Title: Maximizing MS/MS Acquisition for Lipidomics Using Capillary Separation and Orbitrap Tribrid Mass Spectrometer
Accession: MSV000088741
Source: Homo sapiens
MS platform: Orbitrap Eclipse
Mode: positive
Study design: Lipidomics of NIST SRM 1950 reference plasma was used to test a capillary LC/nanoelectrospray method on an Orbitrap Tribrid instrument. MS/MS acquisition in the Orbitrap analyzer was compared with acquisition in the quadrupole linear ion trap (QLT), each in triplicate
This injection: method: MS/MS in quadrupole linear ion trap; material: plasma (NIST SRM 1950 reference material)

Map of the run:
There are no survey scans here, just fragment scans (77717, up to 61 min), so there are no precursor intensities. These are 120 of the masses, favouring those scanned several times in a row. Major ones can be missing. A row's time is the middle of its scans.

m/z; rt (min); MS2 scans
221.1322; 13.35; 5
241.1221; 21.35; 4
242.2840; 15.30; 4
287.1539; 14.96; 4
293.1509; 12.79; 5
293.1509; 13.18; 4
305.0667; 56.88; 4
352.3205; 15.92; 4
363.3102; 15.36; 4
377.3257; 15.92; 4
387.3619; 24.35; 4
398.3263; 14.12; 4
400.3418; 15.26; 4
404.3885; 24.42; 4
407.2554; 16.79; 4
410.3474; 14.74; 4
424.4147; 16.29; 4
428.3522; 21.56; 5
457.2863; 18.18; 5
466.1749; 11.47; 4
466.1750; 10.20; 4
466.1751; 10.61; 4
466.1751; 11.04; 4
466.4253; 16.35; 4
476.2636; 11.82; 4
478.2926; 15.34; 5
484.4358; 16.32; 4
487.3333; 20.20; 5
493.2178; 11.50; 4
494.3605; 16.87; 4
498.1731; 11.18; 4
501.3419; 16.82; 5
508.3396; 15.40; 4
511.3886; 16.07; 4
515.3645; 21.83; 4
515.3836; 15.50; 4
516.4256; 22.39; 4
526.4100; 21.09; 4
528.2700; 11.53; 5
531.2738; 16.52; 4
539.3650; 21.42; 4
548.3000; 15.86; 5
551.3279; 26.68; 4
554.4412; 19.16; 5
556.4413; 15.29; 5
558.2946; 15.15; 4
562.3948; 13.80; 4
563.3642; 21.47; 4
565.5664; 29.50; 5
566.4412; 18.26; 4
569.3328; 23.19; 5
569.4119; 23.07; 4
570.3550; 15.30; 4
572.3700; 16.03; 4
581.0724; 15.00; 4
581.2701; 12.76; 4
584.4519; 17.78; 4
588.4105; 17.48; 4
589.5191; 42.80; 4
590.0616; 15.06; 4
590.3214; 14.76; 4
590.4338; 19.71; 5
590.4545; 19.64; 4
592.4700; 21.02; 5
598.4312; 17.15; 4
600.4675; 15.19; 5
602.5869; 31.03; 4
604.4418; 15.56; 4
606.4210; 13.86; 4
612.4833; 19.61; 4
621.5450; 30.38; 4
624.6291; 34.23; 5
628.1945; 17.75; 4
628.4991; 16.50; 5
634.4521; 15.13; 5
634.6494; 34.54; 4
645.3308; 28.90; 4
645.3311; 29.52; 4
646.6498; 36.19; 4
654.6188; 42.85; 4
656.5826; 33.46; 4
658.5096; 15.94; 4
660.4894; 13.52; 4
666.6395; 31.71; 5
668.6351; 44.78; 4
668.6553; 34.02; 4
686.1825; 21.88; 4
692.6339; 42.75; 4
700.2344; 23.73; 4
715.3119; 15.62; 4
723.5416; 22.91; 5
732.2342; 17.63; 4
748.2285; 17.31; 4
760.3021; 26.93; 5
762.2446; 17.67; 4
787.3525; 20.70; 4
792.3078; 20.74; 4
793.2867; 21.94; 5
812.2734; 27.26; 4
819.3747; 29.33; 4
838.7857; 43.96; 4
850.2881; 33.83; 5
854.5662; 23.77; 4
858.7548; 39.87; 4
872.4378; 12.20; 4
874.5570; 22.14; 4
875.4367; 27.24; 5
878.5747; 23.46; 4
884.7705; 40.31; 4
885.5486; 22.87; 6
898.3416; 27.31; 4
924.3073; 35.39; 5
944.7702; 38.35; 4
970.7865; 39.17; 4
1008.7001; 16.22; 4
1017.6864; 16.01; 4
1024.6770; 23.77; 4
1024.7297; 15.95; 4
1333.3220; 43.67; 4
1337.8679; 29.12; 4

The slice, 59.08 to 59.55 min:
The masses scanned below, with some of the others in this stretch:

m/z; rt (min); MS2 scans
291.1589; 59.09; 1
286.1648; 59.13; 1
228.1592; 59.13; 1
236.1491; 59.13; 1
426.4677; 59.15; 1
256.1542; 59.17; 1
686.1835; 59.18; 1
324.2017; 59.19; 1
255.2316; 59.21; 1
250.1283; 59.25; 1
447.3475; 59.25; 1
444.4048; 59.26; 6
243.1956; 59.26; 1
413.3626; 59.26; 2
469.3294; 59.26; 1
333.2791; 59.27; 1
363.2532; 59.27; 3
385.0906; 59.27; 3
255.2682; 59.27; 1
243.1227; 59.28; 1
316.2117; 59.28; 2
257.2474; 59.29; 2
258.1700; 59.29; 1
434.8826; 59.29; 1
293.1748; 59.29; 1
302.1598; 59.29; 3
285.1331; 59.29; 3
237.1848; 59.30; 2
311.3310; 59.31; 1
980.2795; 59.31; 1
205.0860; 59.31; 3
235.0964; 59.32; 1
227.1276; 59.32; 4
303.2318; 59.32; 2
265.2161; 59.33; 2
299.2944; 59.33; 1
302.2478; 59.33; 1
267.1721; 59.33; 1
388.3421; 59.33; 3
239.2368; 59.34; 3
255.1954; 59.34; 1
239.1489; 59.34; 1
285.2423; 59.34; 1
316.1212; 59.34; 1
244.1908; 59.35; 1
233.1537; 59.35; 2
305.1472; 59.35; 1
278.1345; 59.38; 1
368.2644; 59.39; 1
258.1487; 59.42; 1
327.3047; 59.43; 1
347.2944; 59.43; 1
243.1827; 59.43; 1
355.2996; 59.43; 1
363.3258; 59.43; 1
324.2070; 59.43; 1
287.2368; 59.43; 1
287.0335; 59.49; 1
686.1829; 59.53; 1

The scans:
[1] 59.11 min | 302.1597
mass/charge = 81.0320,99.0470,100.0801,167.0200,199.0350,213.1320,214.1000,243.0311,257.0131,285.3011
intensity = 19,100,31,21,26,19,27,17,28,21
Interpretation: Ion formula probably C14H24NO6+. This scan alone may not settle the call. Some main peaks are unassigned, so the spectrum may be mixed.

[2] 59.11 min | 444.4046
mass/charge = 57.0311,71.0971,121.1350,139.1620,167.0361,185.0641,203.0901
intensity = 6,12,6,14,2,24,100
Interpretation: Ion formula probably C26H54NO4+. Some main peaks are unassigned, so the spectrum may be mixed.

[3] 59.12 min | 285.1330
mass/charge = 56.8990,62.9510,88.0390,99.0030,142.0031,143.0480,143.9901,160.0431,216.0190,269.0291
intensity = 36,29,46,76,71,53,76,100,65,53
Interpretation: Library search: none. No confident formula.

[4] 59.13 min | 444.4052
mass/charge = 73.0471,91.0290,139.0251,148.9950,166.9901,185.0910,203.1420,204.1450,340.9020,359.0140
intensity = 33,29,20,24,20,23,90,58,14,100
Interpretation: Ion formula probably C26H54NO4+. This scan alone may not settle the call. Some main peaks are unassigned, so the spectrum may be mixed.

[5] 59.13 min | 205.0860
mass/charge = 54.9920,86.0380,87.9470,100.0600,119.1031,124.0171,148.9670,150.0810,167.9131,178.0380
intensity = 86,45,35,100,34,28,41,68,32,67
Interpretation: Ion formula probably C12H13O3+. This scan alone may not settle the call. Some main peaks are unassigned, so the spectrum may be mixed.

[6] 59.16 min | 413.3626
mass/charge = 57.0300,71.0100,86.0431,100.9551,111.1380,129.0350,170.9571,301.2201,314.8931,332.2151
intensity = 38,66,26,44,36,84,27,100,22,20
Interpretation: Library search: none. No confident formula.

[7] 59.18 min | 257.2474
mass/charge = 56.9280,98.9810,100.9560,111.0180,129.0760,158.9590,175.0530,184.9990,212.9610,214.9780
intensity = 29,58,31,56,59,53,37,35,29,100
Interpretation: Ion formula probably C16H33O2+. Some main peaks are unassigned, so the spectrum may be mixed.

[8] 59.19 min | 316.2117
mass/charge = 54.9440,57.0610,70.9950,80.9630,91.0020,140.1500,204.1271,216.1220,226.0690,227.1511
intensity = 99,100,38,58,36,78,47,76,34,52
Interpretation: Ion formula probably C16H30NO5+. Some main peaks are unassigned, so the spectrum may be mixed.

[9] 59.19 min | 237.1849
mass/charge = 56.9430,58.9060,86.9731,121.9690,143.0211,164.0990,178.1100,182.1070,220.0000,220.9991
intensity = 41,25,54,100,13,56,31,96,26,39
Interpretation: Ion formula probably C15H25O2+. Some main peaks are unassigned, so the spectrum may be mixed.

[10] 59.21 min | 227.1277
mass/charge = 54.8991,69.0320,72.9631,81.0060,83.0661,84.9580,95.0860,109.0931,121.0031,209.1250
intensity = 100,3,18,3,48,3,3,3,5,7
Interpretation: The ion is C12H19O4+. This scan alone may not settle the call. Some main peaks are unassigned, so the spectrum may be mixed.

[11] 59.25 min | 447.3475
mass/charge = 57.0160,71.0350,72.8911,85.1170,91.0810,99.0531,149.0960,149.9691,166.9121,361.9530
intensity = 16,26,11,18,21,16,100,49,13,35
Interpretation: Ion formula probably C28H47O4+. Some main peaks are unassigned, so the spectrum may be mixed.

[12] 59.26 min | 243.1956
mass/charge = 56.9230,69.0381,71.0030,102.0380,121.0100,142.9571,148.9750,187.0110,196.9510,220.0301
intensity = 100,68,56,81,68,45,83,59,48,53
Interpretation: Ion formula probably C14H27O3+. Another ion of the same compound would help confirm this. Some main peaks are unassigned, so the spectrum may be mixed.

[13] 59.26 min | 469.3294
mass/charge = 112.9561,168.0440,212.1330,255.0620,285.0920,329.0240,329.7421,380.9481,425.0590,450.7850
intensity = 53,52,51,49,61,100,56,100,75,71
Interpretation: Ion formula probably C28H46NaO4+. Another ion of the same compound would help confirm this. Some main peaks are unassigned, so the spectrum may be mixed.

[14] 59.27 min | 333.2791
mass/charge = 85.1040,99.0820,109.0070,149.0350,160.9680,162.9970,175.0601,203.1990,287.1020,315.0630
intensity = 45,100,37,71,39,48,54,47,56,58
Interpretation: Ion formula probably C22H37O2+. Some main peaks are unassigned, so the spectrum may be mixed.

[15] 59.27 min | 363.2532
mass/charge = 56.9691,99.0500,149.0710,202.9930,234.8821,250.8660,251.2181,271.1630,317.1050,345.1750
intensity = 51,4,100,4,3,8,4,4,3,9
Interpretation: Ion formula probably C22H35O4+. This scan alone may not settle the call. Some main peaks are unassigned, so the spectrum may be mixed.

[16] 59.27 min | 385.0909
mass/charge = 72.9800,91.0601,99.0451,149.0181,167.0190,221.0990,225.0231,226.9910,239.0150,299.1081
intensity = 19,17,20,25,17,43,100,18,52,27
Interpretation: Likely siloxane background ion. This scan alone may not settle the call.

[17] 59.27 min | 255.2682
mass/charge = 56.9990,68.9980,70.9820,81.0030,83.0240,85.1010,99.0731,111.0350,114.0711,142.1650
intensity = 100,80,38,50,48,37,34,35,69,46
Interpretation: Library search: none. No confident formula.

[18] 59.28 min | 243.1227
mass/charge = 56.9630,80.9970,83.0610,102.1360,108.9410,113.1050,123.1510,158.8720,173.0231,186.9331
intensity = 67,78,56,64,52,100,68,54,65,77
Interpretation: Ion formula probably C12H19O5+. Some main peaks are unassigned, so the spectrum may be mixed.

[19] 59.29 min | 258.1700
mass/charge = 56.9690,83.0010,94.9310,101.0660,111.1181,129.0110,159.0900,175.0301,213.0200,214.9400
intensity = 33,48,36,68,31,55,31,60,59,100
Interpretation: Ion formula probably C13H24NO4+. Some main peaks are unassigned, so the spectrum may be mixed.

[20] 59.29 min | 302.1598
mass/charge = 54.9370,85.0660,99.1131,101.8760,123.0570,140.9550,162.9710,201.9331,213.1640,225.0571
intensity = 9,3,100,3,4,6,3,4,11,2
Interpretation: The ion is C14H24NO6+. This scan alone may not settle the call. Some main peaks are unassigned, so the spectrum may be mixed.

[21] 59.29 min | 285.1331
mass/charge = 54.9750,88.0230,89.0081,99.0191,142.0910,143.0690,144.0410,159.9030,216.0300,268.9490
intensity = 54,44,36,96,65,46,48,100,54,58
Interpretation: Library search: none. No confident formula.

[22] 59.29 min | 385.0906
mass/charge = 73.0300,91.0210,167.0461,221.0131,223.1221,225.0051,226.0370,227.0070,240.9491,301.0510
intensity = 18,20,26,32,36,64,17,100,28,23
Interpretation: Likely siloxane background ion. This scan alone may not settle the call.

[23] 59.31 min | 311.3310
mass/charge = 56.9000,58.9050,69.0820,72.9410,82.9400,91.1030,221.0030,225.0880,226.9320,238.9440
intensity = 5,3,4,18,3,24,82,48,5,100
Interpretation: Likely siloxane background ion. This scan alone may not settle the call.

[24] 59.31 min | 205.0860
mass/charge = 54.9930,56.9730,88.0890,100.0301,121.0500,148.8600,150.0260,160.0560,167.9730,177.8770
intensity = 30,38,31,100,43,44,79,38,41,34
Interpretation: Ion formula probably C12H13O3+. Some main peaks are unassigned, so the spectrum may be mixed.

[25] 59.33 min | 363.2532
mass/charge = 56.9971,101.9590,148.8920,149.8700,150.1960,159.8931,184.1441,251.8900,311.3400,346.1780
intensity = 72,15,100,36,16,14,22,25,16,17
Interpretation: Ion formula probably C22H35O4+. Some main peaks are unassigned, so the spectrum may be mixed.

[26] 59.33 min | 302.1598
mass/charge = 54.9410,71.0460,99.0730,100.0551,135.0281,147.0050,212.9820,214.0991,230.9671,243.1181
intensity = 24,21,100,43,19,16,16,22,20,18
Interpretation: The ion is C14H24NO6+. This scan alone may not settle the call. Some main peaks are unassigned, so the spectrum may be mixed.

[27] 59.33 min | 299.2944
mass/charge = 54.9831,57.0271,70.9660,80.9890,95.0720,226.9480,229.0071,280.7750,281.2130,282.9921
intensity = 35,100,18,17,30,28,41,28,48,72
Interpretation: Ion formula probably C19H39O2+.

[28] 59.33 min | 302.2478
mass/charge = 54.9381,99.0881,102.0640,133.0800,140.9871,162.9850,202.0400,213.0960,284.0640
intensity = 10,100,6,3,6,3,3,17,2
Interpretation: Ion formula probably C20H32NO+. Some main peaks are unassigned, so the spectrum may be mixed.

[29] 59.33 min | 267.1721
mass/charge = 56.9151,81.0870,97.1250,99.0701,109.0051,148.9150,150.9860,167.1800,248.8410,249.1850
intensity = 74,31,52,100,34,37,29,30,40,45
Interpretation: Ion formula probably C12H28O4P+. Some main peaks are unassigned, so the spectrum may be mixed.

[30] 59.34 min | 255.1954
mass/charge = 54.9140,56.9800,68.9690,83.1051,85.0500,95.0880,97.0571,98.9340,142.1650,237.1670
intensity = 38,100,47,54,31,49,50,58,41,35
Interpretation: Ion formula probably C15H27O3+. Some main peaks are unassigned, so the spectrum may be mixed.

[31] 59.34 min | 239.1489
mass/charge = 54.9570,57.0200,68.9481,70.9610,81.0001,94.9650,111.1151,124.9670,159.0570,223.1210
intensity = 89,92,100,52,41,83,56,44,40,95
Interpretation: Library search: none. No confident formula.

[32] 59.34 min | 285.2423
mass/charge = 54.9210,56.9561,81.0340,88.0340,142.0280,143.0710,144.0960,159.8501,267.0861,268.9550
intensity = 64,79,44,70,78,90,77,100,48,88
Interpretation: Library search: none. No confident formula.

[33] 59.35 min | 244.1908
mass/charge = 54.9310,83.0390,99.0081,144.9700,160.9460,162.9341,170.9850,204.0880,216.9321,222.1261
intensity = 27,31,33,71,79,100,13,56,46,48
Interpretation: Ion formula probably C13H26NO3+. Some main peaks are unassigned, so the spectrum may be mixed.

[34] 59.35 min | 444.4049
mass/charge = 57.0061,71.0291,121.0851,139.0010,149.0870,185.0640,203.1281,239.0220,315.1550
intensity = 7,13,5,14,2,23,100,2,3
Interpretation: Ion formula probably C26H54NO4+. Class: Fatty Acyls.
Candidates for C26H50O4 [M+NH4]+, with the chance of each: Dioctyl sebacate, CCCCCCCCOC(=O)CCCCCCCCC(=O)OCCCCCCCC: 0.11; 10-O-octan-2-yl 1-O-octyl decanedioate, CCCCCCCCOC(=O)CCCCCCCCC(=O)OC(C)CCCCCC: 0.03; something else: 0.86
Assigned peaks: 121.0851 C5H13O3+; 203.1281 C10H19O4+

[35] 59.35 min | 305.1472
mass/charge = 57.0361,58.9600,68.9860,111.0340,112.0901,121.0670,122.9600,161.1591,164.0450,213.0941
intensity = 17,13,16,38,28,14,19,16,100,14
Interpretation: Ion formula probably C14H22N2NaO4+. Another ion of the same compound would help confirm this. Some main peaks are unassigned, so the spectrum may be mixed.

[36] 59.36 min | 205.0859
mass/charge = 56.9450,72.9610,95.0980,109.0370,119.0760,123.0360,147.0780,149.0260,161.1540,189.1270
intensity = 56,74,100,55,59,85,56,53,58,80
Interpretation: Ion formula probably C12H13O3+. Some main peaks are unassigned, so the spectrum may be mixed.

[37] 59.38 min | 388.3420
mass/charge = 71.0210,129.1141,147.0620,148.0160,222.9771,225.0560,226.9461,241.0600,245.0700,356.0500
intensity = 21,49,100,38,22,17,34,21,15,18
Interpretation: Ion formula probably C22H46NO4+. Some main peaks are unassigned, so the spectrum may be mixed.

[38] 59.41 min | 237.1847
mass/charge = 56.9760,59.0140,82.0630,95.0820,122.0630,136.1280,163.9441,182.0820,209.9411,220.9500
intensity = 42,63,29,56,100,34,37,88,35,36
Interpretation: Ion formula probably C15H25O2+. Some main peaks are unassigned, so the spectrum may be mixed.

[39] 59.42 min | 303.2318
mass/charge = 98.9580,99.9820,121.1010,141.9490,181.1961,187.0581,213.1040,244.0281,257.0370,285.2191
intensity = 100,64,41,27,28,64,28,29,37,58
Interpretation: Ion formula probably C20H31O2+. Some main peaks are unassigned, so the spectrum may be mixed.

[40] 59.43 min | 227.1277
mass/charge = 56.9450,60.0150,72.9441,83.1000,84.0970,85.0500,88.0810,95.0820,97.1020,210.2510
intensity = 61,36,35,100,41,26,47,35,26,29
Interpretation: Ion formula probably C12H19O4+. Some main peaks are unassigned, so the spectrum may be mixed.

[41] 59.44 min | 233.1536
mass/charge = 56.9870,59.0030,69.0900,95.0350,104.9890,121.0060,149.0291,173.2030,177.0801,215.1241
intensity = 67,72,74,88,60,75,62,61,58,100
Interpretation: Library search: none. No confident formula.

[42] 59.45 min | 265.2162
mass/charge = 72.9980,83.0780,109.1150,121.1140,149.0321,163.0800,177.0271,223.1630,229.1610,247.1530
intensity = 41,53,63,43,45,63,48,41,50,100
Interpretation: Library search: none. No confident formula.

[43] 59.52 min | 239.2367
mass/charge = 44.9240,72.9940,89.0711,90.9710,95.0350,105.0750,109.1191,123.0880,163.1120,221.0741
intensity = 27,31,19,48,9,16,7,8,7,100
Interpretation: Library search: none. No confident formula.

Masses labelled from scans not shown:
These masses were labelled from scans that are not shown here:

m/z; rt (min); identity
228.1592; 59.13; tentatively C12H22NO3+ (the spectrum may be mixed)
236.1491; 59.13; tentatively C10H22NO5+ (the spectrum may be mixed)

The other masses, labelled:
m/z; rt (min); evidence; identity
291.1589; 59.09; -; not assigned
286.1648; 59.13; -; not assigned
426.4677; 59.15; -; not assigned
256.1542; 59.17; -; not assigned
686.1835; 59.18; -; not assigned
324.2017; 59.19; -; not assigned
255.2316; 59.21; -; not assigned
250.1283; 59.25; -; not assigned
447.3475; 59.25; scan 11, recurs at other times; tentatively C28H47O4+ (the spectrum may be mixed) (perhaps background, or a peak's tail)
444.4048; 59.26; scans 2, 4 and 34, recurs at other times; tentatively C26H54NO4+ (the spectrum may be mixed) (perhaps background, or a peak's tail)
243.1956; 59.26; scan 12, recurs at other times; tentatively C14H27O3+ (the spectrum may be mixed) (perhaps background, or a peak's tail)
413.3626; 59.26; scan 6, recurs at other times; not assigned (perhaps background, or a peak's tail)
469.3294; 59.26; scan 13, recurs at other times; tentatively C28H46NaO4+ (the spectrum may be mixed) (perhaps background, or a peak's tail)
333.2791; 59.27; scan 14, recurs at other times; tentatively C22H37O2+ (the spectrum may be mixed) (perhaps background, or a peak's tail)
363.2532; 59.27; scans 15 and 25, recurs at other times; tentatively C22H35O4+ (the spectrum may be mixed) (perhaps background, or a peak's tail)
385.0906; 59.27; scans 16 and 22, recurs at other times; probably a siloxane background ion (perhaps background, or a peak's tail)
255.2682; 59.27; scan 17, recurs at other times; not assigned (perhaps background, or a peak's tail)
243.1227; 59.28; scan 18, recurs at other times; tentatively C12H19O5+ (the spectrum may be mixed) (perhaps background, or a peak's tail)
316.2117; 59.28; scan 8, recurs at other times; tentatively C16H30NO5+ (the spectrum may be mixed) (perhaps background, or a peak's tail)
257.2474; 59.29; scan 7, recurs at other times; tentatively C16H33O2+ (the spectrum may be mixed) (perhaps background, or a peak's tail)
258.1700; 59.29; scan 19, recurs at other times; tentatively C13H24NO4+ (the spectrum may be mixed) (perhaps background, or a peak's tail)
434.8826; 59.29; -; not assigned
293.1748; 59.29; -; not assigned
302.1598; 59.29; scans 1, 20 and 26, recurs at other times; tentatively C14H24NO6+ (the spectrum may be mixed) (perhaps background, or a peak's tail)
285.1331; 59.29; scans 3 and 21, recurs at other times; not assigned (perhaps background, or a peak's tail)
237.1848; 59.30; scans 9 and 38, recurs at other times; tentatively C15H25O2+ (the spectrum may be mixed) (perhaps background, or a peak's tail)
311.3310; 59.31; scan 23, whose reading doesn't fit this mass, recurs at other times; not assigned (perhaps background, or a peak's tail)
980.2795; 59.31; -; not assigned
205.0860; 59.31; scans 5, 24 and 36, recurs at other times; tentatively C12H13O3+ (the spectrum may be mixed) (perhaps background, or a peak's tail)
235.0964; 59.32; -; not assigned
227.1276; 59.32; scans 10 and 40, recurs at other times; probably C12H19O4+ (the spectrum may be mixed) (perhaps background, or a peak's tail)
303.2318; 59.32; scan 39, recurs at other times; tentatively C20H31O2+ (the spectrum may be mixed) (perhaps background, or a peak's tail)
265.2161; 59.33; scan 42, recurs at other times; not assigned (perhaps background, or a peak's tail)
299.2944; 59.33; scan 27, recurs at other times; tentatively C19H39O2+ (perhaps background, or a peak's tail)
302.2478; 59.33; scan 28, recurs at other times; tentatively C20H32NO+ (the spectrum may be mixed) (perhaps background, or a peak's tail)
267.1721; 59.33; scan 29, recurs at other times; tentatively C12H28O4P+ (the spectrum may be mixed) (perhaps background, or a peak's tail)
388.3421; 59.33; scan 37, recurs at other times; tentatively C22H46NO4+ (the spectrum may be mixed) (perhaps background, or a peak's tail)
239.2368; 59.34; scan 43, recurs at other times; not assigned (perhaps background, or a peak's tail)
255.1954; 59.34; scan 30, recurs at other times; tentatively C15H27O3+ (the spectrum may be mixed) (perhaps background, or a peak's tail)
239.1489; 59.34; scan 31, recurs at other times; not assigned (perhaps background, or a peak's tail)
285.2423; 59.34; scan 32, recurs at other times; not assigned (perhaps background, or a peak's tail)
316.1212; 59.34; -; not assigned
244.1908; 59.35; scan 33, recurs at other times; tentatively C13H26NO3+ (the spectrum may be mixed) (perhaps background, or a peak's tail)
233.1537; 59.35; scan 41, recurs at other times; not assigned (perhaps background, or a peak's tail)
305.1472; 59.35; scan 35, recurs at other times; tentatively C14H22N2NaO4+ (the spectrum may be mixed) (perhaps background, or a peak's tail)
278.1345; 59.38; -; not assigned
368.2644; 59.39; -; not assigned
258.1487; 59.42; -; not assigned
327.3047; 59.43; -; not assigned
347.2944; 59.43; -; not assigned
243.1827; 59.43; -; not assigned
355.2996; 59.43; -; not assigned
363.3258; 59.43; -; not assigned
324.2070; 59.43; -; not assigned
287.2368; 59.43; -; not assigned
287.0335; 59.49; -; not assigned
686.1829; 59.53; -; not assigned